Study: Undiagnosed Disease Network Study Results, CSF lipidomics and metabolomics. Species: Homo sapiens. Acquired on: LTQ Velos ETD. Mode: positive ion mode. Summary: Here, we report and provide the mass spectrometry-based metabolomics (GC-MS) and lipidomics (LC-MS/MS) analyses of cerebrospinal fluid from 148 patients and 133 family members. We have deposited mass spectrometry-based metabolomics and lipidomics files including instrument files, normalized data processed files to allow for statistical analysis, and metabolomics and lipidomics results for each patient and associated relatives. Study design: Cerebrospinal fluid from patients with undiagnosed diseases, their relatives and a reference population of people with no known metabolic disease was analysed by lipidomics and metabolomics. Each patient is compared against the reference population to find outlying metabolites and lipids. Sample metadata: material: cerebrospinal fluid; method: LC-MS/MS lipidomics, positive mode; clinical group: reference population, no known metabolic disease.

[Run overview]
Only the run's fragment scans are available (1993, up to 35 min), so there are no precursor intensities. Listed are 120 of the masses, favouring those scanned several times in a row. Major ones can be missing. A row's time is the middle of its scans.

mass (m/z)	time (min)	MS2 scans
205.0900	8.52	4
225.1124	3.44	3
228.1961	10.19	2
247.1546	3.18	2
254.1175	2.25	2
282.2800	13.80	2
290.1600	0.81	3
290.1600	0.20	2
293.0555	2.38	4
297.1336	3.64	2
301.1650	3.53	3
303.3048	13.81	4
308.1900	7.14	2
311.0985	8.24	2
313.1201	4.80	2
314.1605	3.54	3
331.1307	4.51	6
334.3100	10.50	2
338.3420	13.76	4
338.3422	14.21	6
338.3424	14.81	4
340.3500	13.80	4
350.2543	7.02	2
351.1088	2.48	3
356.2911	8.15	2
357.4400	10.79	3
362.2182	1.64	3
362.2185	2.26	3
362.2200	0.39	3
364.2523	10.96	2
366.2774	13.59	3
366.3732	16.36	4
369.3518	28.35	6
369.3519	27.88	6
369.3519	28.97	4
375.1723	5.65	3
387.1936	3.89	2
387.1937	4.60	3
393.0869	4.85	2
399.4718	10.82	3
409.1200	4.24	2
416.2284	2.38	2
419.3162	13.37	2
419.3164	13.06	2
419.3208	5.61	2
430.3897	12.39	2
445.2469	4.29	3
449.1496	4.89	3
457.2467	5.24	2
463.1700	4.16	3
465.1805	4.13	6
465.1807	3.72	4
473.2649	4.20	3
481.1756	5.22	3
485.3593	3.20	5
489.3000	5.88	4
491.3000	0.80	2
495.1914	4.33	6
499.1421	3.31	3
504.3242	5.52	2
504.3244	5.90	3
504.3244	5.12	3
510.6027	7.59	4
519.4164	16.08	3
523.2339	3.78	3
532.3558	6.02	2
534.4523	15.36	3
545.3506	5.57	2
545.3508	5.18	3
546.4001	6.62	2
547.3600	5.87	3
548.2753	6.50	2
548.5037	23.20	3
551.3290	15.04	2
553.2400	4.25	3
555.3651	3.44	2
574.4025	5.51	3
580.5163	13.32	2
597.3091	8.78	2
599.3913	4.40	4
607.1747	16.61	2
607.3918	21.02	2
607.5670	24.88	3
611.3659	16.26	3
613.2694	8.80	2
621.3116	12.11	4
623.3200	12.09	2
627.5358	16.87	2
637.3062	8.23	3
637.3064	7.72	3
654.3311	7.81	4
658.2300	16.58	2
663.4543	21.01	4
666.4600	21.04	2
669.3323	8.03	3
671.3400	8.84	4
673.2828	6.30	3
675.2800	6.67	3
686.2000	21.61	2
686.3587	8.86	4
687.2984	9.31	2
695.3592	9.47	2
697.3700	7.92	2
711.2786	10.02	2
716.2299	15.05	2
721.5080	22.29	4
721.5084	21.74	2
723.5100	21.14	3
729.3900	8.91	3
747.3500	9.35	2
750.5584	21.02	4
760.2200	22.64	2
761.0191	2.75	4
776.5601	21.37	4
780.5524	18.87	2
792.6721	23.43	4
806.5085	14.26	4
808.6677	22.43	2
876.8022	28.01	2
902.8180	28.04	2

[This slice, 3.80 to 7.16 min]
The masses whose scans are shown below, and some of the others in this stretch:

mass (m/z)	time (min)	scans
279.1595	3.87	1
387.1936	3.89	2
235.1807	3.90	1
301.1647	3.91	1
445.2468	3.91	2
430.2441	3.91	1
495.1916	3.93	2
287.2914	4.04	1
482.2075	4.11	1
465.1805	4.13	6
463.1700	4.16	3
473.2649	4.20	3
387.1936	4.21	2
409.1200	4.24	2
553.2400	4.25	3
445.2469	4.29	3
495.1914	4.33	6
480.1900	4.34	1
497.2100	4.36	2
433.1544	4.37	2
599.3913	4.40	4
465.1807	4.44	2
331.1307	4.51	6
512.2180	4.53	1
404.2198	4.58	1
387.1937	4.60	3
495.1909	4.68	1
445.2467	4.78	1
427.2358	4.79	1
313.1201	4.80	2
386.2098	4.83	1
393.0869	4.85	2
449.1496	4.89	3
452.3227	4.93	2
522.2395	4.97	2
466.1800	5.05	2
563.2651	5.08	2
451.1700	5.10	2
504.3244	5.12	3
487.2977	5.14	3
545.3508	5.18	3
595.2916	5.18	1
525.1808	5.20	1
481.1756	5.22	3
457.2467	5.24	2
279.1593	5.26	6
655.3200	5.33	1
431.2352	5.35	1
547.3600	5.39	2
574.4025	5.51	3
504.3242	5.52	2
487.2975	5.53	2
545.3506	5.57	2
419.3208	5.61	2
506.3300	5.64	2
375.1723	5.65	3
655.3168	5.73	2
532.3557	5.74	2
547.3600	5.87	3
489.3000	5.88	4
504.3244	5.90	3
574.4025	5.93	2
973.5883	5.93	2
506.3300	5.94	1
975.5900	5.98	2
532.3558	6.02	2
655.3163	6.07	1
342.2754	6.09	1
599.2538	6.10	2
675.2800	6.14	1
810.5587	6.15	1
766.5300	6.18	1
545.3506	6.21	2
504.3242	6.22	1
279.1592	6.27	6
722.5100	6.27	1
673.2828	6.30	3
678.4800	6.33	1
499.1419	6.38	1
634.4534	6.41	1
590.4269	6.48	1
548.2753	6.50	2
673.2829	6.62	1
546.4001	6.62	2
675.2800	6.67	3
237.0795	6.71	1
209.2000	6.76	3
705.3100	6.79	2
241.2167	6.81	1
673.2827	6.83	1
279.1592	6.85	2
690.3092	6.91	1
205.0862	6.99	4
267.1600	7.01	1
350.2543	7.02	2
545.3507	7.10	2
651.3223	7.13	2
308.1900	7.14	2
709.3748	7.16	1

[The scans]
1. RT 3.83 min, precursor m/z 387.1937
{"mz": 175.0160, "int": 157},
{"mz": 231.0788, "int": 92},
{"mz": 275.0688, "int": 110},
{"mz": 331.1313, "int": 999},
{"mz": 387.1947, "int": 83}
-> Neutral losses: C4H8 to 331.1313. Tentative formulas, best first: C19H32O6P+, score 0.58; C24H28NaO3+, score 0.09. Assuming C19H32O6P+: assigned ions: 331.1313 C15H24O6P+, 275.0688 C11H16O6P+, 231.0788 C10H16O4P+, 175.0160 C6H8O4P+.

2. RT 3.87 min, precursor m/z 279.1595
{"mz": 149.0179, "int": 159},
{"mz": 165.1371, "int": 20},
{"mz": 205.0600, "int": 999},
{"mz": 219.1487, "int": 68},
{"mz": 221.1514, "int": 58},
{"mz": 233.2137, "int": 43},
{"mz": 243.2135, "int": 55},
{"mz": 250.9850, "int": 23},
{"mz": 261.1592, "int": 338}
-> Composition C16H23O4+; not identified further. A better scan would help confirm this. Some main peaks are unassigned, so the spectrum may be mixed.

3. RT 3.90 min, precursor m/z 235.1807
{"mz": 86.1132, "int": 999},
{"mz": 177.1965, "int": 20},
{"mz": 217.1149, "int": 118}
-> Tentative composition C14H23N2O+. Some main peaks are unassigned, so the spectrum may be mixed.

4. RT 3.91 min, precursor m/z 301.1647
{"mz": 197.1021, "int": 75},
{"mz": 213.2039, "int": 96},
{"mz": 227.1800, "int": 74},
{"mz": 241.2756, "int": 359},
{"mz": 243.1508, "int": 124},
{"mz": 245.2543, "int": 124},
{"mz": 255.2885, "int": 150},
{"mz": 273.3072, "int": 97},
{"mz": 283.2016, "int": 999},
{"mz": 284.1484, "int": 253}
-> Tentative composition C15H25O6+. This ion alone may not settle the call.

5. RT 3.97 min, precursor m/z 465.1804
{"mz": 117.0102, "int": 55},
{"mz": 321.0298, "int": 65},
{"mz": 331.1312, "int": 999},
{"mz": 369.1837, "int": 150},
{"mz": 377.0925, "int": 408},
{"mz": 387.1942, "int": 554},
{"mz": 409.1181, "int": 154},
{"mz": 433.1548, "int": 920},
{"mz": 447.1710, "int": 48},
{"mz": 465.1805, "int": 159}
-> Neutral losses: CH4O to 433.1548, C4H8 to 409.1181. Tentative formulas, best first: C20H35O8P2+, score 0.66. Top candidate: [M+H]+ of C20H34O8P2. Assuming C20H35O8P2+: fragments: 447.1710 C20H33O7P2+, 433.1548 C19H31O7P2+, 409.1181 C16H27O8P2+, 377.0925 C15H23O7P2+, 369.1837 C19H30O5P+, 321.0298 C11H15O7P2+.

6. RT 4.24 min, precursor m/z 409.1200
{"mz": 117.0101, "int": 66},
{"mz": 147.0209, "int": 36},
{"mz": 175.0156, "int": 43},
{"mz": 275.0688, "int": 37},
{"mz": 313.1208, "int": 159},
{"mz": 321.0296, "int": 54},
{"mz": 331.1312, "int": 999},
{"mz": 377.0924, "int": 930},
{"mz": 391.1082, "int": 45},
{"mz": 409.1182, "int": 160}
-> Reads as metal adduct ion.

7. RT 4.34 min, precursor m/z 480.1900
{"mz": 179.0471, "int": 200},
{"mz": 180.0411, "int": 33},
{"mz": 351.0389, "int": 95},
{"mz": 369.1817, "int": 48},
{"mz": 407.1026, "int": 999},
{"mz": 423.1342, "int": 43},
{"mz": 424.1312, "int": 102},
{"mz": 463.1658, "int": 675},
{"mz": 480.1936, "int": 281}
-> Tentative formulas, best first: C27H27N3NaO4+, score 0.31; C23H31ClN3O6+, score 0.09.

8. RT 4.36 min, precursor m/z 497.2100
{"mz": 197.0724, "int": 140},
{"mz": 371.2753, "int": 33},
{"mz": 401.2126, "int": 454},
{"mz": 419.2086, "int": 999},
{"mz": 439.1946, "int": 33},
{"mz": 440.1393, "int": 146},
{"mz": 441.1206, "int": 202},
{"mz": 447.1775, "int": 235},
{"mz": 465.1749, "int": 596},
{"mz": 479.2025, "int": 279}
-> Tentative formulas, best first: C27H33N2O5S+, score 0.27.

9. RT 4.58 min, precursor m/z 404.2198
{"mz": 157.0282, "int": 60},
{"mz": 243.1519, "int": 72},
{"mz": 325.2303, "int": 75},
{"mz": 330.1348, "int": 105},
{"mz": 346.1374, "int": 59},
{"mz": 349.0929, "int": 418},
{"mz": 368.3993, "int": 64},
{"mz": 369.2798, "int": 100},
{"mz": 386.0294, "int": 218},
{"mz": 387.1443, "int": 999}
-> Tentative composition C22H26N7O+. A better scan would help confirm this. Some main peaks are unassigned, so the spectrum may be mixed.

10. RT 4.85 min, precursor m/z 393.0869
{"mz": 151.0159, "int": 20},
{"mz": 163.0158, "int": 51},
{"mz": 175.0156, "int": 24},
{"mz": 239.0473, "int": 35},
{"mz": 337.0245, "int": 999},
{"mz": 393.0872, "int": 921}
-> Neutral losses: C4H8 to 337.0245. Tentative formulas, best first: C15H23O8P2+, score 0.49; C20H19NaO5P+, score 0.11.

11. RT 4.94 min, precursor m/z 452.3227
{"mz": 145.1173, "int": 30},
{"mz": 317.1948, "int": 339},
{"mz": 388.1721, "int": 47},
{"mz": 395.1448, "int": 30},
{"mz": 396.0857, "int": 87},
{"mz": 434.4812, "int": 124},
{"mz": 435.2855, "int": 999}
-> Composition C22H46NO8+; not identified further. A better scan would help confirm this.

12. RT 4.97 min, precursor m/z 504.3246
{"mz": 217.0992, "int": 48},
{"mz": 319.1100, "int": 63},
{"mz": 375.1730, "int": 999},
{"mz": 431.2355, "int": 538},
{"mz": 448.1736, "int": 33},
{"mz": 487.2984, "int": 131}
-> Tentative composition C29H47NO4P+.
Ranked candidates for C29H43O4P [M+NH4]+: CC(C)(C)c1cc2c(c(C(C)(C)C)c1)OP(=O)(O)Oc1c(cc(C(C)(C)C)cc1C(C)(C)C)C2 (47%); none of these (53%)
Annotated peaks: 217.0992 = C10H18O3P+; 319.1100 = C17H20O4P+; 375.1730 = C21H28O4P+; 431.2355 = C25H36O4P+ loss of C4H11N; 487.2984 = C29H44O4P+ loss of NH3

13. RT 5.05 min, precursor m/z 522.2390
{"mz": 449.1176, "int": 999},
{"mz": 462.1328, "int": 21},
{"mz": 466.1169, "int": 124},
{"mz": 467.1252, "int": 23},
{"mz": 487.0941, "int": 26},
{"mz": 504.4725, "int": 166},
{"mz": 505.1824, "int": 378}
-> Tentative composition C32H32N3O4+. A better scan would help confirm this. Some main peaks are unassigned, so the spectrum may be mixed.

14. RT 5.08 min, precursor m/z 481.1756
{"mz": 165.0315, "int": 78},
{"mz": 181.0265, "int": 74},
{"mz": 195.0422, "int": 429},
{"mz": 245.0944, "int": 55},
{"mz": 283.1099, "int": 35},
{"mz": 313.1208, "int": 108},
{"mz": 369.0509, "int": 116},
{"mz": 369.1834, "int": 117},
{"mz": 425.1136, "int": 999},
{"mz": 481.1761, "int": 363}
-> Neutral losses: C4H8 to 425.1136. Tentative formulas, best first: C20H35O9P2+, score 0.48; C25H31NaO6P+, score 0.16.

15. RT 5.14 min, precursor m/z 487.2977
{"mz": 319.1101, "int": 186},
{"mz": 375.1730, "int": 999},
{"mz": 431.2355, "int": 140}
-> Tentatively CC(C)(C)c1cc2c(c(C(C)(C)C)c1)OP(=O)(O)Oc1c(cc(C(C)(C)C)cc1C(C)(C)C)C2 (C29H43O4P, [M+H]+). Class: Organic phosphoric acids and derivatives.
Ranked candidates for C29H43O4P [M+H]+: CC(C)(C)c1cc2c(c(C(C)(C)C)c1)OP(=O)(O)Oc1c(cc(C(C)(C)C)cc1C(C)(C)C)C2 (54%); CC(C)(C)c1ccc2c(C(C)(C)C)c1Cc1c(C(C)(C)C)ccc(c1C(C)(C)C)OP(=O)(O)O2 (4%); COP1(=O)Oc2c(cc(C(C)(C)C)cc2C(C)(C)C)-c2cc(C(C)(C)C)cc(C(C)(C)C)c2O1 (4%); CC(C)(C)c1cc2c(c(C(C)(C)C)c1)Cc1c(cc(C(C)(C)C)cc1C(C)(C)C)OP(=O)(O)O2 (4%); none of these (34%)
Annotated peaks: 319.1101 = C17H20O4P+; 375.1730 = C21H28O4P+; 431.2355 = C25H36O4P+ loss of C4H8

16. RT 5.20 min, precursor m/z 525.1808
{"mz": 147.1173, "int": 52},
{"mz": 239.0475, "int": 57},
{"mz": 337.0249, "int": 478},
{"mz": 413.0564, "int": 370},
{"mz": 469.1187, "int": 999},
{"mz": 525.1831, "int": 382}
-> Tentative composition C25H35O8P2+.
Ranked candidates for C25H34O8P2 [M+H]+: CC(C)(C)c1ccc(OP2(=O)OCC3(COP(=O)(Oc4ccccc4)OC3)CO2)c(C(C)(C)C)c1 (in silico) (13%); none of these (87%)
Annotated peaks: 147.1173 = C11H15+; 239.0475 = C11H12O4P+; 337.0249 = C11H15O8P2+; 413.0564 = C17H19O8P2+; 469.1187 = C21H27O8P2+ loss of C4H8; 525.1831 = precursor

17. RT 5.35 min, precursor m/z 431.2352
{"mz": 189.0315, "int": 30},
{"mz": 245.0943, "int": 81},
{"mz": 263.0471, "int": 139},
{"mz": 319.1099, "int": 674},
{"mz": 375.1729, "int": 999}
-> Neutral losses: C4H8 to 375.1729. Tentative formulas, best first: C25H36O4P+, score 0.41.

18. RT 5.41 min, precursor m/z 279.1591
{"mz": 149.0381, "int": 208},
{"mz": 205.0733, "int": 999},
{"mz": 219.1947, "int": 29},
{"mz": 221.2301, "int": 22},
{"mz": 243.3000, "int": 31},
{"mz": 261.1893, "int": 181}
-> Tentative composition C16H23O4+. Some main peaks are unassigned, so the spectrum may be mixed.

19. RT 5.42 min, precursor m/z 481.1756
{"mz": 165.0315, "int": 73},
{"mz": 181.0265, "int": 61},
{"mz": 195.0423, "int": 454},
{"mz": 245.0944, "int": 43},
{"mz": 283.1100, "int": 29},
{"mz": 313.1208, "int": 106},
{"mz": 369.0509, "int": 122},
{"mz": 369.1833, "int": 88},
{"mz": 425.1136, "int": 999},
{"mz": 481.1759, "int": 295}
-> Neutral losses: C4H8 to 425.1136. Tentative formulas, best first: C20H35O9P2+, score 0.48; C25H31NaO6P+, score 0.18.

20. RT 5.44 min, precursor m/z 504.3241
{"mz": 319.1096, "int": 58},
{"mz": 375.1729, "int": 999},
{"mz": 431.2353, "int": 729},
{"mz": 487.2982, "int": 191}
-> Tentative composition C29H47NO4P+.
Ranked candidates for C29H43O4P [M+NH4]+: CC(C)(C)c1cc2c(c(C(C)(C)C)c1)OP(=O)(O)Oc1c(cc(C(C)(C)C)cc1C(C)(C)C)C2 (47%); none of these (53%)
Annotated peaks: 319.1096 = C17H20O4P+; 375.1729 = C21H28O4P+; 431.2353 = C25H36O4P+ loss of C4H11N; 487.2982 = C29H44O4P+ loss of NH3

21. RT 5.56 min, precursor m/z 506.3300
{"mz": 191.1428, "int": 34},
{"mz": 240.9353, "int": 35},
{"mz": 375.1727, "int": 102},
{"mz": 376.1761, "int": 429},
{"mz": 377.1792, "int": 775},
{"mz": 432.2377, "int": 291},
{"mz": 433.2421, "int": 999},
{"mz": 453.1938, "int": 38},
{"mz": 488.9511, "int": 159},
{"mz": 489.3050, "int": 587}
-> Tentative composition C29H47NO4P+. What was isolated is the M+2 isotope of that ion.

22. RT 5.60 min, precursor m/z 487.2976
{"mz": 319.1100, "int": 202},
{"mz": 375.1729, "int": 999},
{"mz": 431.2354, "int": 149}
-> Tentatively CC(C)(C)c1cc2c(c(C(C)(C)C)c1)OP(=O)(O)Oc1c(cc(C(C)(C)C)cc1C(C)(C)C)C2 (C29H43O4P, [M+H]+). Class: Organic phosphoric acids and derivatives.
Ranked candidates for C29H43O4P [M+H]+: CC(C)(C)c1cc2c(c(C(C)(C)C)c1)OP(=O)(O)Oc1c(cc(C(C)(C)C)cc1C(C)(C)C)C2 (54%); CC(C)(C)c1ccc2c(C(C)(C)C)c1Cc1c(C(C)(C)C)ccc(c1C(C)(C)C)OP(=O)(O)O2 (4%); COP1(=O)Oc2c(cc(C(C)(C)C)cc2C(C)(C)C)-c2cc(C(C)(C)C)cc(C(C)(C)C)c2O1 (4%); CC(C)(C)c1cc2c(c(C(C)(C)C)c1)Cc1c(cc(C(C)(C)C)cc1C(C)(C)C)OP(=O)(O)O2 (4%); none of these (34%)
Annotated peaks: 319.1100 = C17H20O4P+; 375.1729 = C21H28O4P+; 431.2354 = C25H36O4P+ loss of C4H8

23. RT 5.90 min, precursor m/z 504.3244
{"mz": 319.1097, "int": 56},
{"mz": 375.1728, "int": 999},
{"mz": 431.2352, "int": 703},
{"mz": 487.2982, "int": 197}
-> Tentative composition C29H47NO4P+.
Ranked candidates for C29H43O4P [M+NH4]+: CC(C)(C)c1cc2c(c(C(C)(C)C)c1)OP(=O)(O)Oc1c(cc(C(C)(C)C)cc1C(C)(C)C)C2 (47%); none of these (53%)
Annotated peaks: 319.1097 = C17H20O4P+; 375.1728 = C21H28O4P+; 431.2352 = C25H36O4P+ loss of C4H11N; 487.2982 = C29H44O4P+ loss of NH3

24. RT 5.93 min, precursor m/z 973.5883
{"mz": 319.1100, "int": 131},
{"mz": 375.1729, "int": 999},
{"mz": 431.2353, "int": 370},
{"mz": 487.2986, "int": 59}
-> Tentative composition C58H87O8P2+.
Annotated peaks: 319.1100 = C17H20O4P+; 375.1729 = C21H28O4P+; 431.2353 = C25H36O4P+; 487.2986 = C29H44O4P+

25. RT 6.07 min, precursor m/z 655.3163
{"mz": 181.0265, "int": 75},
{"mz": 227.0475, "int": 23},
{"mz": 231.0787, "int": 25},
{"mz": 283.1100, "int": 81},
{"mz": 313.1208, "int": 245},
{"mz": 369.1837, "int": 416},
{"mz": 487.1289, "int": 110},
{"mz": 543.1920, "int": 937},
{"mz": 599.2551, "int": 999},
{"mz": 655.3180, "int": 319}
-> Neutral losses: C4H8 to 599.2551. Tentative formulas, best first: C40H44N2NaO5+, score 0.27.

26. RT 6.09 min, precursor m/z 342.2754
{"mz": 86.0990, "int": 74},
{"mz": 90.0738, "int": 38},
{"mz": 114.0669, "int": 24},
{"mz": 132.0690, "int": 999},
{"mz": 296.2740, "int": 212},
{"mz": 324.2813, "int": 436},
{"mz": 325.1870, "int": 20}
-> C18H36N3O3+; most likely C18H35N3O3 as [M+H]+. No structure assigned. Class: Carboxylic acids and derivatives. A better scan would help confirm this.
Ranked candidates for C18H35N3O3 [M+H]+: 2-[methyl-(N-tetradecanoylcarbamimidoyl)amino]acetic acid, CCCCCCCCCCCCCC(=O)N=C(N)N(C)CC(=O)O (20%); none of these (80%)
Annotated peaks: 132.0690 = C8H8N2+•

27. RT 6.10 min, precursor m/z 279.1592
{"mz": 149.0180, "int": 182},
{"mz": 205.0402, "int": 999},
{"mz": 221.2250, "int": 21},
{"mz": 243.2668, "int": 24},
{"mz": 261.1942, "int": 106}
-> Composition C16H23O4+; not identified further. A better scan would help confirm this. Some main peaks are unassigned, so the spectrum may be mixed.

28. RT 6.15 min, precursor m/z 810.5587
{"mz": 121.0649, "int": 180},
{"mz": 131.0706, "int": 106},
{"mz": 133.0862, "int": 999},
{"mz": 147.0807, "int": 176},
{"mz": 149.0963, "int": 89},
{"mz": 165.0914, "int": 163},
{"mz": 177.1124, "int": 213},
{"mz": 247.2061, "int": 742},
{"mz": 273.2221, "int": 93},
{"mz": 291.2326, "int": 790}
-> [M+NH4]+ of C41H76O14; a weak lead is CCCCCCCCCc1ccc(OCCOCCOCCOCCOCCOCCOCCOCCOCCOCCOCCOCCOCCO)cc1 or something close to it. Class: Phenol ethers.
Ranked candidates for C41H76O14 [M+NH4]+: CCCCCCCCCc1ccc(OCCOCCOCCOCCOCCOCCOCCOCCOCCOCCOCCOCCOCCO)cc1 (38%); CCC(C)CCC(CC)c1ccc(OCCOCCOCCOCCOCCOCCOCCOCCOCCOCCOCCOCCOCCO)cc1 (6%); CCCCCCC(C)(C)c1ccc(OCCOCCOCCOCCOCCOCCOCCOCCOCCOCCOCCOCCOCCO)cc1 (5%); CCCCCC(C)(CC)c1ccc(OCCOCCOCCOCCOCCOCCOCCOCCOCCOCCOCCOCCOCCO)cc1 (4%); none of these (47%)
Annotated peaks: 121.0649 = C8H9O+; 131.0706 = C6H11O3+; 133.0862 = C6H13O3+; 147.0807 = C10H11O+; 149.0963 = C10H13O+; 165.0914 = C10H13O2+; 177.1124 = C8H17O4+; 247.2061 = C17H27O+; 273.2221 = C19H29O+; 291.2326 = C19H31O2+

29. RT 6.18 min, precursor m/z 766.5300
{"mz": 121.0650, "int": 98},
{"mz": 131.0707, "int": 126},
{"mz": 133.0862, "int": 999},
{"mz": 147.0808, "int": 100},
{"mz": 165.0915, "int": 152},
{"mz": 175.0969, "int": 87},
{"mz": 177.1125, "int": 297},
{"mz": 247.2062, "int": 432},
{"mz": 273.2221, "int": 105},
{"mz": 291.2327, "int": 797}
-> [M+NH4]+ of C39H72O13; a weak lead is CCCCCCCCCc1ccc(OCCOCCOCCOCCOCCOCCOCCOCCOCCOCCOCCOCCO)cc1 or something close to it. Class: Phenol ethers.
Ranked candidates for C39H72O13 [M+NH4]+: CCCCCCCCCc1ccc(OCCOCCOCCOCCOCCOCCOCCOCCOCCOCCOCCOCCO)cc1 (36%); CCC(C)CCC(CC)c1ccc(OCCOCCOCCOCCOCCOCCOCCOCCOCCOCCOCCOCCO)cc1 (4%); CCCCCCC(C)(C)c1ccc(OCCOCCOCCOCCOCCOCCOCCOCCOCCOCCOCCOCCO)cc1 (3%); none of these (57%)
Annotated peaks: 121.0650 = C8H9O+; 131.0707 = C6H11O3+; 133.0862 = C6H13O3+; 147.0808 = C10H11O+; 165.0915 = C10H13O2+; 175.0969 = C8H15O4+; 177.1125 = C8H17O4+; 247.2062 = C17H27O+; 273.2221 = C19H29O+; 291.2327 = C19H31O2+

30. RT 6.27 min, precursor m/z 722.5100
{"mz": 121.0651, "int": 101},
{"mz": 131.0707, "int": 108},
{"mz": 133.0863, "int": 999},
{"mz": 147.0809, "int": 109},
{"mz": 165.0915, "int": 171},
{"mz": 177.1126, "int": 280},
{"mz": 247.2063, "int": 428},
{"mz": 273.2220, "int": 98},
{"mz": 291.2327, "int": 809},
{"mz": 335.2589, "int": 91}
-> [M+NH4]+ of C37H68O12; a weak lead is CCCCCCCCCc1ccc(OCCOCCOCCOCCOCCOCCOCCOCCOCCOCCOCCO)cc1 or something close to it.
Ranked candidates for C37H68O12 [M+NH4]+: CCCCCCCCCc1ccc(OCCOCCOCCOCCOCCOCCOCCOCCOCCOCCOCCO)cc1 (39%); CCCCCCC(C)(C)c1ccc(OCCOCCOCCOCCOCCOCCOCCOCCOCCOCCOCCO)cc1 (5%); CCC(C)CCC(CC)c1ccc(OCCOCCOCCOCCOCCOCCOCCOCCOCCOCCOCCO)cc1 (5%); CCCCCC(C)(CC)c1ccc(OCCOCCOCCOCCOCCOCCOCCOCCOCCOCCOCCO)cc1 (4%); none of these (47%)
Annotated peaks: 121.0651 = C8H9O+; 131.0707 = C6H11O3+; 133.0863 = C6H13O3+; 147.0809 = C10H11O+; 165.0915 = C10H13O2+; 177.1126 = C8H17O4+; 247.2063 = C17H27O+; 273.2220 = C19H29O+; 291.2327 = C19H31O2+; 335.2589 = C21H35O3+

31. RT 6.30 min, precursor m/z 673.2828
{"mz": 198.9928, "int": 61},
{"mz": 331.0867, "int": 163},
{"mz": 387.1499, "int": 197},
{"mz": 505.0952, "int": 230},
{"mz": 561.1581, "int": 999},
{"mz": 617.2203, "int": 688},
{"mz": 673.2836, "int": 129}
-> Neutral losses: C4H8 to 617.2203. Tentative formulas, best first: C33H46NaO13+, score 0.24.

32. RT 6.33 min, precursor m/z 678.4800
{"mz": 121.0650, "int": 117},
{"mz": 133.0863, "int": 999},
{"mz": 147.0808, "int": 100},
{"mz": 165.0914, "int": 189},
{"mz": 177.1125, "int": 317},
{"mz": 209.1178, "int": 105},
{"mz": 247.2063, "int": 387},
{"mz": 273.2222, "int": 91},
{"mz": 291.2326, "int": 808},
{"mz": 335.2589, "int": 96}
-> [M+NH4]+ of C35H64O11; a weak lead is CCCCCCCCCc1ccc(OCCOCCOCCOCCOCCOCCOCCOCCOCCOCCO)cc1 or something close to it. Class: Phenol ethers.
Ranked candidates for C35H64O11 [M+NH4]+: CCCCCCCCCc1ccc(OCCOCCOCCOCCOCCOCCOCCOCCOCCOCCO)cc1 (34%); CC(C)CC(C)CC(C)c1ccc(OCCOCCOCCOCCOCCOCCOCCOCCOCCOCCO)cc1 (6%); CCC(C)CCC(CC)c1ccc(OCCOCCOCCOCCOCCOCCOCCOCCOCCOCCO)cc1 (6%); CCCCCCC(C)(C)c1ccc(OCCOCCOCCOCCOCCOCCOCCOCCOCCOCCO)cc1 (4%); CC(C)CCCCCCc1ccc(OCCOCCOCCOCCOCCOCCOCCOCCOCCOCCO)cc1 (3%); none of these (47%)
Annotated peaks: 121.0650 = C8H9O+; 133.0863 = C6H13O3+; 147.0808 = C10H11O+; 165.0914 = C10H13O2+; 177.1125 = C8H17O4+; 209.1178 = C12H17O3+; 247.2063 = C17H27O+; 273.2222 = C19H29O+; 291.2326 = C19H31O2+; 335.2589 = C21H35O3+

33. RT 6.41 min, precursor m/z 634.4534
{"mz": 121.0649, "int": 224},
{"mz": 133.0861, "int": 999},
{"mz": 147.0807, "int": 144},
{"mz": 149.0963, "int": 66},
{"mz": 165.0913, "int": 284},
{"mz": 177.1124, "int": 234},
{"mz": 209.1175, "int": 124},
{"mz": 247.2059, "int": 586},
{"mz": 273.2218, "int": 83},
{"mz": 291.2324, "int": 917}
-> Tentatively Nonoxynol-9, CCCCCCCCCc1ccc(OCCOCCOCCOCCOCCOCCOCCOCCOCCO)cc1 (C33H60O10, [M+NH4]+). Class: Phenol ethers.
Ranked candidates for C33H60O10 [M+NH4]+: Nonoxynol-9, CCCCCCCCCc1ccc(OCCOCCOCCOCCOCCOCCOCCOCCOCCO)cc1 (52%); CCC(C)CCC(CC)c1ccc(OCCOCCOCCOCCOCCOCCOCCOCCOCCO)cc1 (7%); CCC(C)CC(C)(CC)c1ccc(OCCOCCOCCOCCOCCOCCOCCOCCOCCO)cc1 (6%); CCCCCCC(C)(C)c1ccc(OCCOCCOCCOCCOCCOCCOCCOCCOCCO)cc1 (5%); none of these (30%)
Annotated peaks: 121.0649 = C8H9O+; 133.0861 = C6H13O3+; 147.0807 = C10H11O+; 149.0963 = C10H13O+; 165.0913 = C10H13O2+; 177.1124 = C8H17O4+; 209.1175 = C12H17O3+; 247.2059 = C17H27O+; 273.2218 = C19H29O+; 291.2324 = C19H31O2+

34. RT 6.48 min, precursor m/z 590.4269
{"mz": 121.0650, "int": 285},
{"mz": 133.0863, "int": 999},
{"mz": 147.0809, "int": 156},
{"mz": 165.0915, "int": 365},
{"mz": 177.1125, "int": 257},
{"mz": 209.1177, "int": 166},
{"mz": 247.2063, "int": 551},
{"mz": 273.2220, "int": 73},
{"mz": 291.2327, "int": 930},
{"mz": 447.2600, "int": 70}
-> [M+NH4]+ of C31H56O9; a weak lead is CCCCCCCCCc1ccc(OCCOCCOCCOCCOCCOCCOCCOCCO)cc1 or something close to it.
Ranked candidates for C31H56O9 [M+NH4]+: CCCCCCCCCc1ccc(OCCOCCOCCOCCOCCOCCOCCOCCO)cc1 (32%); CCCCCCC(C)(C)c1ccc(OCCOCCOCCOCCOCCOCCOCCOCCO)cc1 (6%); CCC(C)CCC(CC)c1ccc(OCCOCCOCCOCCOCCOCCOCCOCCO)cc1 (4%); CCCCC(CCCC)c1ccc(OCCOCCOCCOCCOCCOCCOCCOCCO)cc1 (4%); CCCCCC(C)(CC)c1ccc(OCCOCCOCCOCCOCCOCCOCCOCCO)cc1 (3%); none of these (51%)
Annotated peaks: 121.0650 = C8H9O+; 147.0809 = C10H11O+; 165.0915 = C10H13O2+; 209.1177 = C12H17O3+; 247.2063 = C17H27O+; 273.2220 = C19H29O+; 291.2327 = C19H31O2+; 447.2600 = C22H39O9+

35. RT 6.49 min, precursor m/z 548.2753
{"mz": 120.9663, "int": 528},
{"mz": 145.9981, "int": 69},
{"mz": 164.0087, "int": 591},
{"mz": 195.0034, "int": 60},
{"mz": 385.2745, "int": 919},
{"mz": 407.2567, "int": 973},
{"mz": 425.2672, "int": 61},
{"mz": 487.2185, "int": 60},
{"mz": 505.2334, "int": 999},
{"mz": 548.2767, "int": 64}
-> A weak lead: LPE 22:6, C27H44NO7P, [M+Na]+.
Annotated peaks: 145.9981 = C2H6NNaO3P+; 164.0087 = C2H8NNaO4P+; 195.0034 = C3H9NaO6P+; 385.2745 = C25H37O3+; 505.2334 = C25H39NaO7P+ loss of C2H5N; 548.2767 = precursor

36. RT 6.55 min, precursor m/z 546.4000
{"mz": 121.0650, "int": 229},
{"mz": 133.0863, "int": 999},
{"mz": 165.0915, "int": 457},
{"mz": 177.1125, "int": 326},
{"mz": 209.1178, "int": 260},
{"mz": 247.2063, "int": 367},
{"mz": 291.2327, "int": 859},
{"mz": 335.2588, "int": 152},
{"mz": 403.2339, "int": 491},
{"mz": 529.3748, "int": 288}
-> [M+NH4]+ of C29H52O8; a weak lead is CCCCCCCCCc1ccc(OCCOCCOCCOCCOCCOCCOCCO)cc1 or something close to it.
Ranked candidates for C29H52O8 [M+NH4]+: CCCCCCCCCc1ccc(OCCOCCOCCOCCOCCOCCOCCO)cc1 (21%); CCCCCCC(C)(C)c1ccc(OCCOCCOCCOCCOCCOCCOCCO)cc1 (17%); none of these (62%)
Annotated peaks: 121.0650 = C8H9O+; 165.0915 = C10H13O2+; 209.1178 = C12H17O3+; 247.2063 = C17H27O+; 291.2327 = C19H31O2+; 403.2339 = C20H35O8+; 529.3748 = C29H53O8+ loss of NH3

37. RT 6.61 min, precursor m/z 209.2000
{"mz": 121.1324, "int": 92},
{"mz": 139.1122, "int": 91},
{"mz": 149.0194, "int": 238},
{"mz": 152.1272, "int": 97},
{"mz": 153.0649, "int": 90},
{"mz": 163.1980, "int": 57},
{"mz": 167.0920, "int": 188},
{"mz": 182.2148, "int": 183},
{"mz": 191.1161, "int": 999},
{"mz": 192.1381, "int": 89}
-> No annotation.

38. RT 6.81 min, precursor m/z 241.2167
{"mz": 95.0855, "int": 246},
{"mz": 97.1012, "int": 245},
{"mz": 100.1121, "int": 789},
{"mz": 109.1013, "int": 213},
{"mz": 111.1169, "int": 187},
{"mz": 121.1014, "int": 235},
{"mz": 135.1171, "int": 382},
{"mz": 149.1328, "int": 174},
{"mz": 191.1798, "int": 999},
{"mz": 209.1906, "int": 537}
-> C15H29O2+; most likely C15H28O2 as [M+H]+. No structure assigned. Class: Fatty Acyls.
Annotated peaks: 95.0855 = C7H11+; 97.1012 = C7H13+; 109.1013 = C8H13+; 111.1169 = C8H15+; 121.1014 = C9H13+; 191.1798 = C14H23+; 209.1906 = C14H25O+ loss of CH4O

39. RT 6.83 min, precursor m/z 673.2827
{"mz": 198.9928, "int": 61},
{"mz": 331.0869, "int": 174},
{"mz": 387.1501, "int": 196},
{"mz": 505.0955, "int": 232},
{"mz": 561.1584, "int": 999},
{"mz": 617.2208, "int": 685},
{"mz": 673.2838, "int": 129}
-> Neutral losses: C4H8 to 617.2208. Tentative formulas, best first: C33H46NaO13+, score 0.19.

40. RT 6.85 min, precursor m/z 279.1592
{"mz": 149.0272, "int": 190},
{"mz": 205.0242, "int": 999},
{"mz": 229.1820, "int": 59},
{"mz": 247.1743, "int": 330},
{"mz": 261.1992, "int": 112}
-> Composition C16H23O4+; not identified further. A better scan would help confirm this. Some main peaks are unassigned, so the spectrum may be mixed.

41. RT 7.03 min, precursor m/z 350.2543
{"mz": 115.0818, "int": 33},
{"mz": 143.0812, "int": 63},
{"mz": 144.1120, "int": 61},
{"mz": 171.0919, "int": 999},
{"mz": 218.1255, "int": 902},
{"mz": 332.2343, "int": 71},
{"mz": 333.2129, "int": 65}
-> Low-mass fragments fit 143.0812 C6H11N2O2+.

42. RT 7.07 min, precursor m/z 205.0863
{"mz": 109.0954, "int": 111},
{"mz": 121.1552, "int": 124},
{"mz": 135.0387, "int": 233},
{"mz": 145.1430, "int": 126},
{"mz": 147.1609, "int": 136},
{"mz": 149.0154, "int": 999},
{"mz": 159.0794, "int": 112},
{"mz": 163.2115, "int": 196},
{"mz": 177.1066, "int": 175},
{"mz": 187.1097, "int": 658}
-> Tentative composition C12H13O3+. A better scan would help confirm this. Some main peaks are unassigned, so the spectrum may be mixed.

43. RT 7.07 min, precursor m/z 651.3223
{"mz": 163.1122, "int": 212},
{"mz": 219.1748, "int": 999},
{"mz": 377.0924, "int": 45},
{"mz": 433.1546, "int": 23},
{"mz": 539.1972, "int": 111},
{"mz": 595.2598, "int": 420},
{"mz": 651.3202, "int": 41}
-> Neutral losses: C4H8 to 595.2598. Tentative formulas, best first: C30H51O15+, score 0.82. Top candidate: [M+H]+ of C30H50O15. Assuming C30H51O15+: assigned ions: 595.2598 C26H43O15+, 539.1972 C22H35O15+, 377.0924 C11H21O14+, 219.1748 C15H23O+, 163.1122 C11H15O+.

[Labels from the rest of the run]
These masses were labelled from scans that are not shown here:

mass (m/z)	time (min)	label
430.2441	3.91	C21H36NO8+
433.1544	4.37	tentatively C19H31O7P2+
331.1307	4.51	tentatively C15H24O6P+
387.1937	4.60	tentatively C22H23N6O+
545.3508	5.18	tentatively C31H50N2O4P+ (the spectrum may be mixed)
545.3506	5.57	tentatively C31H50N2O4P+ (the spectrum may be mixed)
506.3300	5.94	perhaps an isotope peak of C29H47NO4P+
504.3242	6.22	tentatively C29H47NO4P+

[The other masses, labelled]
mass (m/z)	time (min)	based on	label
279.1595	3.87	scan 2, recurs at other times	probably C16H23O4+ (the spectrum may be mixed) (perhaps background, or a peak's tail)
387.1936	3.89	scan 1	unassigned
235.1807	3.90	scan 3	tentatively C14H23N2O+ (the spectrum may be mixed)
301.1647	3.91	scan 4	tentatively C15H25O6+
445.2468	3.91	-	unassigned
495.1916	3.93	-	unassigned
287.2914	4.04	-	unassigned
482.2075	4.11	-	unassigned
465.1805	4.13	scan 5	unassigned
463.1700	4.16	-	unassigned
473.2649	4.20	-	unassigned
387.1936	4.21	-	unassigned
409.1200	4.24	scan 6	probably a metal adduct ion
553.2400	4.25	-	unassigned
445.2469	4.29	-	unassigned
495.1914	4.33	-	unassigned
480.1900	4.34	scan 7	unassigned
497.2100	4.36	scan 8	unassigned
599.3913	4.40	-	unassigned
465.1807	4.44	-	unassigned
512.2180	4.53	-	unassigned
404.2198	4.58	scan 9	tentatively C22H26N7O+ (the spectrum may be mixed)
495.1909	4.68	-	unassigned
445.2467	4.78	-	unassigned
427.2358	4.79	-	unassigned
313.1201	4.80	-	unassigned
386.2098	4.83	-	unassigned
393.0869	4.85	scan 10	unassigned
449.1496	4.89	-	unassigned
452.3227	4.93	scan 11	probably C22H46NO8+
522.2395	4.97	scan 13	tentatively C32H32N3O4+ (the spectrum may be mixed)
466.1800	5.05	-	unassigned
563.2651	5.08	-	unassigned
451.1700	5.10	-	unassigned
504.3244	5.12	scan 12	tentatively C29H47NO4P+
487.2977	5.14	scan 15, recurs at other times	tentatively CC(C)(C)c1cc2c(c(C(C)(C)C)c1)OP(=O)(O)Oc1c(cc(C(C)(C)C)cc1C(C)(C)C)C2, C29H43O4P [M+H]+, usually a lab contaminant (perhaps background, or a peak's tail)
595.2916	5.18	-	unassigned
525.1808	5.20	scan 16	tentatively C25H35O8P2+
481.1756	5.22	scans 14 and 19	unassigned
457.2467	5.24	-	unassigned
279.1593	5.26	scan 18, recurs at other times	tentatively C16H23O4+ (the spectrum may be mixed) (perhaps background, or a peak's tail)
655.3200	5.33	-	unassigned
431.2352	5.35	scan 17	unassigned
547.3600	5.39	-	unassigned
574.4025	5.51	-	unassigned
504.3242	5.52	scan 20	tentatively C29H47NO4P+
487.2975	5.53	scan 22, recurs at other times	tentatively CC(C)(C)c1cc2c(c(C(C)(C)C)c1)OP(=O)(O)Oc1c(cc(C(C)(C)C)cc1C(C)(C)C)C2, C29H43O4P [M+H]+, usually a lab contaminant (perhaps background, or a peak's tail)
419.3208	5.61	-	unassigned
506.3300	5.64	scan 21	perhaps an isotope peak of C29H47NO4P+
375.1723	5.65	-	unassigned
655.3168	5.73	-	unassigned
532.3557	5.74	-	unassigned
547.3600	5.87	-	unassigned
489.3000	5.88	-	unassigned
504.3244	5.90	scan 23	tentatively C29H47NO4P+
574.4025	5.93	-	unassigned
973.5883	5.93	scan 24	tentatively C58H87O8P2+
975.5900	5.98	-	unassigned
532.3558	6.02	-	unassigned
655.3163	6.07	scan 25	unassigned
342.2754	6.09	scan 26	probably C18H35N3O3 [M+H]+
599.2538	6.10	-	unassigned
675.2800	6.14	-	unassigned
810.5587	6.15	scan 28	tentatively CCCCCCCCCc1ccc(OCCOCCOCCOCCOCCOCCOCCOCCOCCOCCOCCOCCOCCO)cc1 or an isomer, C41H76O14 [M+NH4]+, usually a lab contaminant
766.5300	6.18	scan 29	tentatively CCCCCCCCCc1ccc(OCCOCCOCCOCCOCCOCCOCCOCCOCCOCCOCCOCCO)cc1 or an isomer, C39H72O13 [M+NH4]+, usually a lab contaminant
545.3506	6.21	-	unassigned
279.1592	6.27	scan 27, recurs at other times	probably C16H23O4+ (the spectrum may be mixed) (perhaps background, or a peak's tail)
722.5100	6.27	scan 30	tentatively CCCCCCCCCc1ccc(OCCOCCOCCOCCOCCOCCOCCOCCOCCOCCOCCO)cc1 or an isomer, C37H68O12 [M+NH4]+, usually a lab contaminant
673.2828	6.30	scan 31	unassigned
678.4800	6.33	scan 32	tentatively CCCCCCCCCc1ccc(OCCOCCOCCOCCOCCOCCOCCOCCOCCOCCO)cc1 or an isomer, C35H64O11 [M+NH4]+, usually a lab contaminant
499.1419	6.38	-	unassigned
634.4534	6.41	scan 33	tentatively Nonoxynol-9, C33H60O10 [M+NH4]+, usually a lab contaminant
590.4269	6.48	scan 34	tentatively CCCCCCCCCc1ccc(OCCOCCOCCOCCOCCOCCOCCOCCO)cc1 or an isomer, C31H56O9 [M+NH4]+, usually a lab contaminant
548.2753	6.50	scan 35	tentatively LPE 22:6, C27H44NO7P [M+Na]+
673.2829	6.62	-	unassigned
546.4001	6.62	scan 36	tentatively CCCCCCCCCc1ccc(OCCOCCOCCOCCOCCOCCOCCO)cc1 or an isomer, C29H52O8 [M+NH4]+, usually a lab contaminant
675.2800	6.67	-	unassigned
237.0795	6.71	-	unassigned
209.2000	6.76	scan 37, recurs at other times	unassigned (perhaps background, or a peak's tail)
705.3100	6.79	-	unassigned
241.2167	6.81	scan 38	probably C15H28O2 [M+H]+
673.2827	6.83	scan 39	unassigned
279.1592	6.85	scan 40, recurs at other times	probably C16H23O4+ (the spectrum may be mixed) (perhaps background, or a peak's tail)
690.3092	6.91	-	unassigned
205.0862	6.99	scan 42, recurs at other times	tentatively C12H13O3+ (the spectrum may be mixed) (perhaps background, or a peak's tail)
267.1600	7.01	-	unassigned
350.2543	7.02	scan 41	unassigned
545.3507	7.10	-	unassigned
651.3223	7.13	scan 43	unassigned
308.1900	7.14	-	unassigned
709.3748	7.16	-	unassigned